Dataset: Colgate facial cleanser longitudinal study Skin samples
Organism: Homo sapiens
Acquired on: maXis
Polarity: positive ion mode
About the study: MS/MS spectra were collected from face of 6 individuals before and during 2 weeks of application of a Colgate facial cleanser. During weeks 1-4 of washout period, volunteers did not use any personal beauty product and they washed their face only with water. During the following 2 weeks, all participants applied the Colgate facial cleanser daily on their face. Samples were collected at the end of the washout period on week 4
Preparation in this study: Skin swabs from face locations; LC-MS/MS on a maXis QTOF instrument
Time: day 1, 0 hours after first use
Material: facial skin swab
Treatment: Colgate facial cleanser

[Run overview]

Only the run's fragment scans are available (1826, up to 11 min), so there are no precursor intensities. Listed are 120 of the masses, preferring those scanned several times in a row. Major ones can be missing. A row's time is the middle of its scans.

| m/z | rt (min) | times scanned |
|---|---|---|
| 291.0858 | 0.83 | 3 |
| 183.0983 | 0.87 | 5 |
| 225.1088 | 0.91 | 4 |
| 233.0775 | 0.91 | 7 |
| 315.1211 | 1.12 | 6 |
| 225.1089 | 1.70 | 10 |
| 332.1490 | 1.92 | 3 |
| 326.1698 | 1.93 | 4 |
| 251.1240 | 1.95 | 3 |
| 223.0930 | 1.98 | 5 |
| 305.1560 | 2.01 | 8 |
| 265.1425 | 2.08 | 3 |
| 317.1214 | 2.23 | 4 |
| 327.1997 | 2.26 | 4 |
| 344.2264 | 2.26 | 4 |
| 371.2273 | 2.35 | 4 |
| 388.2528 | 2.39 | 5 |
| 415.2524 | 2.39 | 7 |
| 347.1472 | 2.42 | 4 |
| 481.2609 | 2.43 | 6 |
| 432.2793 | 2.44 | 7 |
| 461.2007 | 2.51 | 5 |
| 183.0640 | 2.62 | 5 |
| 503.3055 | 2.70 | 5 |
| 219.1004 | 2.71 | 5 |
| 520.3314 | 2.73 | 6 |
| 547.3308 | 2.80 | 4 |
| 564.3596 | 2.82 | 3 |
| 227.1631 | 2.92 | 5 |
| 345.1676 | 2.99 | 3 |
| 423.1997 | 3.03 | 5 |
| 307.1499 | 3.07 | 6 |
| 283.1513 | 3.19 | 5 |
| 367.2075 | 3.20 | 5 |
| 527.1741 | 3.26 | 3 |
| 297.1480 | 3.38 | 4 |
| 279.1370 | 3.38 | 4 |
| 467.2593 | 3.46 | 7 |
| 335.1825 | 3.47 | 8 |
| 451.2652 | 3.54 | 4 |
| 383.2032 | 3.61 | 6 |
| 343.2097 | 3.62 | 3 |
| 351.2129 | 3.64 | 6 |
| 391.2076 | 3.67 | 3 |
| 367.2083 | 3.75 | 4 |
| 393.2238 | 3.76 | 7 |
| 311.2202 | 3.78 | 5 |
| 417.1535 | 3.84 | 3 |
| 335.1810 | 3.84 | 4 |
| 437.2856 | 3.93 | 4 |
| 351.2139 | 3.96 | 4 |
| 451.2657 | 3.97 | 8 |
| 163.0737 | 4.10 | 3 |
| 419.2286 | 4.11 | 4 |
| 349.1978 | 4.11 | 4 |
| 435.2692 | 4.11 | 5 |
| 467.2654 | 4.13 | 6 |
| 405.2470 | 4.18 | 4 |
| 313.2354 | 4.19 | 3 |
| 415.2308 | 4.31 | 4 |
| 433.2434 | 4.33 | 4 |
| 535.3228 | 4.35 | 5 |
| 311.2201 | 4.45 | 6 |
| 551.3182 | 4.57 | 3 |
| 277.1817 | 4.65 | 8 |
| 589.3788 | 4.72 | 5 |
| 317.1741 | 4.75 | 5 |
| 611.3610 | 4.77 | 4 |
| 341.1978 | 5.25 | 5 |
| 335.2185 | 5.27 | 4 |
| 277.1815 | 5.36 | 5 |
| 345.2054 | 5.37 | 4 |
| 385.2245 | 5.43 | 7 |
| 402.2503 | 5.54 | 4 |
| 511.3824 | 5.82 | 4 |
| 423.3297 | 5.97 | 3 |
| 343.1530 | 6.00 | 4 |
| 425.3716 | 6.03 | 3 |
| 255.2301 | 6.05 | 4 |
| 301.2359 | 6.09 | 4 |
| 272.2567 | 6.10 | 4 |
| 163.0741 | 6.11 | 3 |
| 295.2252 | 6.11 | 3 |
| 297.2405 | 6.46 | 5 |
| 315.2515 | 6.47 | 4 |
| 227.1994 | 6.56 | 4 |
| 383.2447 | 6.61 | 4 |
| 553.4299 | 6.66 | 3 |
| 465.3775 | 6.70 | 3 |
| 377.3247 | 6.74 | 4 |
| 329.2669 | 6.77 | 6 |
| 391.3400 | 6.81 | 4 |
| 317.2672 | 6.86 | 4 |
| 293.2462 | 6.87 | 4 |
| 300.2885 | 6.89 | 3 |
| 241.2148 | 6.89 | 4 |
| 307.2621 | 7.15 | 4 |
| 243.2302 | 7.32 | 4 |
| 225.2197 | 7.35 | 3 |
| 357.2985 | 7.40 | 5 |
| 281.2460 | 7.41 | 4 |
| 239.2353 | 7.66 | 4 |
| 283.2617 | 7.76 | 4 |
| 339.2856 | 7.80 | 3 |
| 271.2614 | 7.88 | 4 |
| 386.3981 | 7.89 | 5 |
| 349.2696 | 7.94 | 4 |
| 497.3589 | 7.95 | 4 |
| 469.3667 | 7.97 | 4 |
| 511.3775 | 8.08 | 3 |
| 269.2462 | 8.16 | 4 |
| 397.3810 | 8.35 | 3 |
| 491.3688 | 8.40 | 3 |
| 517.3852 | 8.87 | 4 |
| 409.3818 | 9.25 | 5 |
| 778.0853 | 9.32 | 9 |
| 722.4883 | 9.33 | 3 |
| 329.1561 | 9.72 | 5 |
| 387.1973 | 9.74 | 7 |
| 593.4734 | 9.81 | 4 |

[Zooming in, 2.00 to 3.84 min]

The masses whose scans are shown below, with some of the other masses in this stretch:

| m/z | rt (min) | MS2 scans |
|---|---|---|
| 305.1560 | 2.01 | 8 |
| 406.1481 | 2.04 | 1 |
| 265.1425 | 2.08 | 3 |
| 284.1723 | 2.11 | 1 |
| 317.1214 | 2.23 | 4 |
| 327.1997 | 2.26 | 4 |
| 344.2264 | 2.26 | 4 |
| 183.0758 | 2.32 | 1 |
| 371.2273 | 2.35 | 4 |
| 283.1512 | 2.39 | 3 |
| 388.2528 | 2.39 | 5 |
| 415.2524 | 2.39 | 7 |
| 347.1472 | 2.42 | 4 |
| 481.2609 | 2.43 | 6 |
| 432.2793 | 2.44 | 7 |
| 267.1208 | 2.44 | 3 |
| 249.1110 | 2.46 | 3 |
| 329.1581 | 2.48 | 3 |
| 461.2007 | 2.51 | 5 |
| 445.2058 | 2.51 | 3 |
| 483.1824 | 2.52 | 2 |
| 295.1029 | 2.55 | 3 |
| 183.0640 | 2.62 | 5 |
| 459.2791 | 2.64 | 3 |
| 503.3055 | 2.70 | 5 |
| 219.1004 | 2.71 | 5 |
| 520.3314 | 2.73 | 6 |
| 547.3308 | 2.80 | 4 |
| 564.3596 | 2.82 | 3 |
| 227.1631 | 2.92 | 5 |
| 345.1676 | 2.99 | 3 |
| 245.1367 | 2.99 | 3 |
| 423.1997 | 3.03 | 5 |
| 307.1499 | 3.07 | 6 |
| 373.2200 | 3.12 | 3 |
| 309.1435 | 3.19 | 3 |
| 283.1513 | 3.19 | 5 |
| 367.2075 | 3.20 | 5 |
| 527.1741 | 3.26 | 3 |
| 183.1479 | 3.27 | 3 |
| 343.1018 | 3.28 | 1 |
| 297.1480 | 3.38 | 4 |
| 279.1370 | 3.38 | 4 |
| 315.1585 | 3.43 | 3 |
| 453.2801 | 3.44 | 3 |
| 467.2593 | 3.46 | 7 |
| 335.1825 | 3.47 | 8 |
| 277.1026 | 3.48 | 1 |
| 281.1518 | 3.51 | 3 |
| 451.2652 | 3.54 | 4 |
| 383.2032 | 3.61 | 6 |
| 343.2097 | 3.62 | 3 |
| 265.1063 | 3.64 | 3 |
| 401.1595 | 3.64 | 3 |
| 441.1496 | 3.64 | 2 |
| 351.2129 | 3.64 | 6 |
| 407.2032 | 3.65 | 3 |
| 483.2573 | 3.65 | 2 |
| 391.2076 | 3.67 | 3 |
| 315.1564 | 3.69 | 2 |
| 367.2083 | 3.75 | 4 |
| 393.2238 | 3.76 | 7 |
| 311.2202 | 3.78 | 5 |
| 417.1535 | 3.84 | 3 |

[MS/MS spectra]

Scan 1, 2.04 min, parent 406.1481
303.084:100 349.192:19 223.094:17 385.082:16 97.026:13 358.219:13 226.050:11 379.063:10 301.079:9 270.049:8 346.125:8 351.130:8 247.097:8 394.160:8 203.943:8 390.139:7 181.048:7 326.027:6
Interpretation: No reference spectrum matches. Candidate ion formulas, none certain: C20H24NO8+ 0.58.

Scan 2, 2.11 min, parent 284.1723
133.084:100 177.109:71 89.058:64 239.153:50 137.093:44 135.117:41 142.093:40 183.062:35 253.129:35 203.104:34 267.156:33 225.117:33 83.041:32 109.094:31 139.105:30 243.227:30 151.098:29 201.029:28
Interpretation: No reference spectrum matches. No formula scored well. Mass differences fit CH5N to 253.129. By mass alone: 135.117 C10H15+, 89.058 C4H9O2+.

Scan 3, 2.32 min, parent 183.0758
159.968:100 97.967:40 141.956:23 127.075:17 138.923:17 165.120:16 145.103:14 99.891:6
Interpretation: Reads as inorganic or metal-containing ion. Estimated probability 0.80.

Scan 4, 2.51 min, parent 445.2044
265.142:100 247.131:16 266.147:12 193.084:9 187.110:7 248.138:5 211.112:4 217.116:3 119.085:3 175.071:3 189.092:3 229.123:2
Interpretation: [M+H]+ of C21H32O10; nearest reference CC(C=CC1(O)C2(C)COC1(C)CC(OC1OC(CO)C(O)C(O)C1O)C2)=CC(=O)O, or a close isomer.

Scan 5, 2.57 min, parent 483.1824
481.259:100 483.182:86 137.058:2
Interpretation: The ion is C21H32NaO11+. This ion alone may not settle the call.

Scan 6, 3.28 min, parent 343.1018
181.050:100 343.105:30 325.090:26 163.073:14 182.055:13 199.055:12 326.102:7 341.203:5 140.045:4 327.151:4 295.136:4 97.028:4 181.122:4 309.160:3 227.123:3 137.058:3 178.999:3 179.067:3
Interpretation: The ion is C15H19O9+. Estimated probability 0.99.

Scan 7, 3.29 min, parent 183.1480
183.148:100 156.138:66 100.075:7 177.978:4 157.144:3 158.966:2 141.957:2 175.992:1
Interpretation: C10H19N2O+; most likely C10H18N2O as [M+H]+. No structure assigned. Estimated probability 0.96.

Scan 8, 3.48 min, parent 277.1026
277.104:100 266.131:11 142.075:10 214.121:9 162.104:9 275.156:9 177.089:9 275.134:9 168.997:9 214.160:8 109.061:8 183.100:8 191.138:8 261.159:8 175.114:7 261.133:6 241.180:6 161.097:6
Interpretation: Best ion formula, uncertain: C13H18NaO5+. A better scan would help confirm this.

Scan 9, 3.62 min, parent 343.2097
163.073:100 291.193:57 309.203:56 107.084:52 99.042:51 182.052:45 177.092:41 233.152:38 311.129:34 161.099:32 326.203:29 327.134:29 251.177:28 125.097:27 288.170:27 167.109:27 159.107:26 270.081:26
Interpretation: Best ion formula, uncertain: C16H32NaO6+. The call may need more than this one scan.

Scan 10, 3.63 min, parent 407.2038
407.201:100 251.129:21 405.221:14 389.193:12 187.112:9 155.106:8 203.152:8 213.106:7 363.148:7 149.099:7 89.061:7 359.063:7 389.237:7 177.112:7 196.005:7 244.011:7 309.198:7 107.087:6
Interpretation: Best ion formula, uncertain: C22H31O7+. A better scan would help confirm this.

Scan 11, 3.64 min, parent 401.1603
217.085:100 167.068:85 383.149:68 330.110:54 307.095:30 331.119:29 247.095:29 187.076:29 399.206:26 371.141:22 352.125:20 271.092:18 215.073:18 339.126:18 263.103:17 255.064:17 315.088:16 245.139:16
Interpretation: Best ion formula, uncertain: C22H25O7+. Estimated probability 0.87.

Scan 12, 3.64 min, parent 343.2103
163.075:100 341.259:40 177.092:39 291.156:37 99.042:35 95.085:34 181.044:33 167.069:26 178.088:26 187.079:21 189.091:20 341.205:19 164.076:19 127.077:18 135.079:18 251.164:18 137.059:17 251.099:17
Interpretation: Best ion formula, uncertain: C16H32NaO6+. The call may need more than this one scan.

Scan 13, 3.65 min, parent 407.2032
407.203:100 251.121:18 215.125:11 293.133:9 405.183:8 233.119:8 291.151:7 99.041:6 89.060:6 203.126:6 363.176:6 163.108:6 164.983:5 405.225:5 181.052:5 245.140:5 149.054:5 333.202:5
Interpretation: Best ion formula, uncertain: C22H31O7+. A better scan would help confirm this.

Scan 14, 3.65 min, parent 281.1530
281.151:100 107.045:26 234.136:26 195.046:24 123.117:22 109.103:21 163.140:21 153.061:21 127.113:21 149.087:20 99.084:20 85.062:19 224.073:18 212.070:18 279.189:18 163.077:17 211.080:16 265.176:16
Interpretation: Best ion formula, uncertain: C19H21O2+. A better scan would help confirm this. Some main peaks are unassigned, so the spectrum may be mixed.

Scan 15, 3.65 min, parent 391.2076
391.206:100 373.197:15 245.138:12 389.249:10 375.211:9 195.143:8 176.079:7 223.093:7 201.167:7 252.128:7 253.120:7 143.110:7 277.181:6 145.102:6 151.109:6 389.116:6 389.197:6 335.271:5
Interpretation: Best ion formula, uncertain: C20H32NaO6+.

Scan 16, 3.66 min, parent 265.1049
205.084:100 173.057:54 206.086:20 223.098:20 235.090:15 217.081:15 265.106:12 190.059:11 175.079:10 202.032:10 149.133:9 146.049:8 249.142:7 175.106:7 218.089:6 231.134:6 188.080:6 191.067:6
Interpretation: The ion is C14H17O5+. A better scan would help confirm this.

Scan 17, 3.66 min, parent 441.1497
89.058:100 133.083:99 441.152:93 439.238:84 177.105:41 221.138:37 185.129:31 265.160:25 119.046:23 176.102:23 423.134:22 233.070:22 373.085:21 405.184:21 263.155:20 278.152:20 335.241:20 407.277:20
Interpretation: Best ion formula, uncertain: C22H26NaO8+. A better scan would help confirm this.

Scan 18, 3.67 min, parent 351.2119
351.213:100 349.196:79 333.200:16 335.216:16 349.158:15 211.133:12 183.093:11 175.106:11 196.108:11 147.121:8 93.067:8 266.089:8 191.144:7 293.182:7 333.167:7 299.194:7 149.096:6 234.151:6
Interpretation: Best ion formula, uncertain: C18H32NaO5+. The call may need more than this one scan.

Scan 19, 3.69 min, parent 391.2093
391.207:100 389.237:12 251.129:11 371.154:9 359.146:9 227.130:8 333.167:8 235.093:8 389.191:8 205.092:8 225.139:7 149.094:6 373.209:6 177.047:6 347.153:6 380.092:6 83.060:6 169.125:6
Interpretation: Best ion formula, uncertain: C20H32NaO6+. A better scan would help confirm this.

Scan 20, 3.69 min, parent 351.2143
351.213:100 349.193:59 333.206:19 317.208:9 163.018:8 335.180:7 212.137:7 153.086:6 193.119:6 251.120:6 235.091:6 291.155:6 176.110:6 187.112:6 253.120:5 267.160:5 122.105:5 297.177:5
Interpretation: Best ion formula, uncertain: C20H31O5+. A better scan would help confirm this.

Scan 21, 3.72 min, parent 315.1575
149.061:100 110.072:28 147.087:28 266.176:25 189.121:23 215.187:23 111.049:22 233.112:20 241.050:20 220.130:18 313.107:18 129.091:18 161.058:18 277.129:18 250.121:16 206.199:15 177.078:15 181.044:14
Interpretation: The ion is C19H23O4+. A better scan would help confirm this. Some main peaks are unassigned, so the spectrum may be mixed.

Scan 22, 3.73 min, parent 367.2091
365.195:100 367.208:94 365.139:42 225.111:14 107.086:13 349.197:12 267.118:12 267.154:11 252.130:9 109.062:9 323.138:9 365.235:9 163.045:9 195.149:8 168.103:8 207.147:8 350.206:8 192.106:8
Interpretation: Best ion formula, uncertain: C20H31O6+. A better scan would help confirm this.

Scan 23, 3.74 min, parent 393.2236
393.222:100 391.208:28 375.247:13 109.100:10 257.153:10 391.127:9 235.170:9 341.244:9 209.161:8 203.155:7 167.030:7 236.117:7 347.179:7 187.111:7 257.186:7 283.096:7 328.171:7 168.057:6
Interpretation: Best ion formula, uncertain: C20H34NaO6+. A better scan would help confirm this.

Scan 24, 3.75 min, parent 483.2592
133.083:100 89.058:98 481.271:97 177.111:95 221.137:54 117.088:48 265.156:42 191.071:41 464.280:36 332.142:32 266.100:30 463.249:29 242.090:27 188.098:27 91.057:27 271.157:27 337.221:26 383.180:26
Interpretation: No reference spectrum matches. No formula scored well. Mass differences fit HF to 463.249. By mass alone: 89.058 C4H9O2+.

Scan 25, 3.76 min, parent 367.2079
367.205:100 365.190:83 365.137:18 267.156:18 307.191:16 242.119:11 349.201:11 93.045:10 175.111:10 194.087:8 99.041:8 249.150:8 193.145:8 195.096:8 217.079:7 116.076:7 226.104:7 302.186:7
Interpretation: Best ion formula, uncertain: C18H32NaO6+. A better scan would help confirm this.

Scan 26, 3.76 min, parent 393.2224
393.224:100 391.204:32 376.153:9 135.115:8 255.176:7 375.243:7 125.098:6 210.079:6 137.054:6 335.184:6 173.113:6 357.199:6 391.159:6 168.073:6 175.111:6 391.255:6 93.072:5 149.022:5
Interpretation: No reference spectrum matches. No formula scored well. Mass differences fit 2 H2O to 357.199. By mass alone: 135.115 C10H15+.

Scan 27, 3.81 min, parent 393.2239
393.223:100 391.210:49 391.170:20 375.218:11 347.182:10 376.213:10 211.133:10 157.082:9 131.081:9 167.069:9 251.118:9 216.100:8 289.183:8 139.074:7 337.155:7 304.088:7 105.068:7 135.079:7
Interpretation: Best ion formula, uncertain: C20H34NaO6+. A better scan would help confirm this.

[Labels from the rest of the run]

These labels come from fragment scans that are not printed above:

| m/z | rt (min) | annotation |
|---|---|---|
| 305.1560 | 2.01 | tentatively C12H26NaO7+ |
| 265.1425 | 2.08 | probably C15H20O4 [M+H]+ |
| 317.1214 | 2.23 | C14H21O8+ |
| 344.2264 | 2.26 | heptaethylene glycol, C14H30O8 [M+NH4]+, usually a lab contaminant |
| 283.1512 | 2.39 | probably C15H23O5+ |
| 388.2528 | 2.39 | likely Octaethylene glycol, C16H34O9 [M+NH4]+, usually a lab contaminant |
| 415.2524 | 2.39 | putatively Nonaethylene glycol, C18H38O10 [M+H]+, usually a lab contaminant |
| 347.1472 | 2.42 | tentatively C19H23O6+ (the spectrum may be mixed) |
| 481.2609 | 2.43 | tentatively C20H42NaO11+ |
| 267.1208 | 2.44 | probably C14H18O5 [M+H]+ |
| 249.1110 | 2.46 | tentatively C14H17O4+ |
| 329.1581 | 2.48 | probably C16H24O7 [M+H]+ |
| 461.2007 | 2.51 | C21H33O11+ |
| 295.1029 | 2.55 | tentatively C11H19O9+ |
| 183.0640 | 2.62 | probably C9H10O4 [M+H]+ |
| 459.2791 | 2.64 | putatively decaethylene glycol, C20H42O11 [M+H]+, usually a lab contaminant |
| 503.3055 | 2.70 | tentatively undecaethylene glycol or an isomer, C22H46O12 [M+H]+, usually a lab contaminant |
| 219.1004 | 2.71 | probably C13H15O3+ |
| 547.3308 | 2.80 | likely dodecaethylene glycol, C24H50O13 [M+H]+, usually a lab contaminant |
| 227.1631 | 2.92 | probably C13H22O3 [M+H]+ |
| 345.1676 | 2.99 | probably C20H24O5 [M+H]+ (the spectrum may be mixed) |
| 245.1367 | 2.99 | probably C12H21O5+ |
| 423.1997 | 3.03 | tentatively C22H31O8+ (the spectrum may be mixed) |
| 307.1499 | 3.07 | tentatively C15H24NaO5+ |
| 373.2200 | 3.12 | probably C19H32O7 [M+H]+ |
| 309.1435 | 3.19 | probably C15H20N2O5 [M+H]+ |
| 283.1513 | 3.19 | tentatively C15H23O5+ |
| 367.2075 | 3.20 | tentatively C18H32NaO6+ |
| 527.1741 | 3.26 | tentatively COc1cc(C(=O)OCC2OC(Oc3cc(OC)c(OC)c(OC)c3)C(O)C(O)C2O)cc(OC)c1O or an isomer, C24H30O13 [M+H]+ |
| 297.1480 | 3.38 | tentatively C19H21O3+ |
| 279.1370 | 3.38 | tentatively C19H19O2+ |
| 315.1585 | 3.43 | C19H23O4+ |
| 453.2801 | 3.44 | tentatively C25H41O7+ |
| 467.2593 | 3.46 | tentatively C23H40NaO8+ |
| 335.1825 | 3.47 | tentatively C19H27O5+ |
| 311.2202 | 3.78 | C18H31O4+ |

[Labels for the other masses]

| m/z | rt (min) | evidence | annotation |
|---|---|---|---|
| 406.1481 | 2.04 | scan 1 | unknown |
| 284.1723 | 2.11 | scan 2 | unknown |
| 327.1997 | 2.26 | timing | probably [M+H]+ of the molecule that gives 344.2264 (heptaethylene glycol), usually a lab contaminant |
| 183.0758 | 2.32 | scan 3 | probably an inorganic or metal-containing ion |
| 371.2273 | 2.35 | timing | probably [M+H]+ of the molecule that gives 388.2528 (likely Octaethylene glycol), usually a lab contaminant |
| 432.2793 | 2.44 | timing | probably [M+NH4]+ of the molecule that gives 415.2524 (putatively Nonaethylene glycol), usually a lab contaminant |
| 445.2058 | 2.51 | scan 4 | tentatively CC(C=CC1(O)C2(C)COC1(C)CC(OC1OC(CO)C(O)C(O)C1O)C2)=CC(=O)O or an isomer, C21H32O10 [M+H]+ |
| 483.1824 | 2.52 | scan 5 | probably C21H32NaO11+ |
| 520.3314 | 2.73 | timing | probably [M+NH4]+ of the molecule that gives 503.3055 (tentatively undecaethylene glycol or an isomer), usually a lab contaminant |
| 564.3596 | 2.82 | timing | probably [M+NH4]+ of the molecule that gives 547.3308 (likely dodecaethylene glycol), usually a lab contaminant |
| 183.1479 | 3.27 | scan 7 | probably C10H18N2O [M+H]+ |
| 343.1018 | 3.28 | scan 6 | C15H19O9+ |
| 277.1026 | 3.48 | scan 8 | tentatively C13H18NaO5+ |
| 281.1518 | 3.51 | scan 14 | tentatively C19H21O2+ (the spectrum may be mixed) |
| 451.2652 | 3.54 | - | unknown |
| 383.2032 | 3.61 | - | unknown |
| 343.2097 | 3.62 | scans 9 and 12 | tentatively C16H32NaO6+ |
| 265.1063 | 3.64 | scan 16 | probably C14H17O5+ |
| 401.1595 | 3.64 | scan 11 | tentatively C22H25O7+ |
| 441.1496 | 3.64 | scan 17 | tentatively C22H26NaO8+ |
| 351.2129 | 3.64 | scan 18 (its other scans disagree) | tentatively C18H32NaO5+ |
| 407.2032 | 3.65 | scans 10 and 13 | tentatively C22H31O7+ |
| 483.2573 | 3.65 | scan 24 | unknown |
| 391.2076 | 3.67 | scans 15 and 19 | tentatively C20H32NaO6+ |
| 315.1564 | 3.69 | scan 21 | probably C19H23O4+ (the spectrum may be mixed) |
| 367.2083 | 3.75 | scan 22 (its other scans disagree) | tentatively C20H31O6+ |
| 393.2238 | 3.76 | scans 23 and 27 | tentatively C20H34NaO6+ |
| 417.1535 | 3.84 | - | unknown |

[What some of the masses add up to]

- At 2.26 min, 2 masses probably come from one molecule, heptaethylene glycol (C14H30O8), usually a lab contaminant: 344.2264 [M+NH4]+ and 327.1997 [M+H]+.
- At 2.39 min, 2 masses probably come from one molecule, likely Octaethylene glycol (C16H34O9), usually a lab contaminant: 388.2528 [M+NH4]+ and 371.2273 [M+H]+.
- At 2.39 min, 2 masses probably come from one molecule, putatively Nonaethylene glycol (C18H38O10), usually a lab contaminant: 415.2524 [M+H]+ and 432.2793 [M+NH4]+.
- At 2.70 min, 2 masses probably come from one molecule, tentatively undecaethylene glycol or an isomer (C22H46O12), usually a lab contaminant: 503.3055 [M+H]+ and 520.3314 [M+NH4]+.
- At 2.80 min, 2 masses probably come from one molecule, likely dodecaethylene glycol (C24H50O13), usually a lab contaminant: 547.3308 [M+H]+ and 564.3596 [M+NH4]+.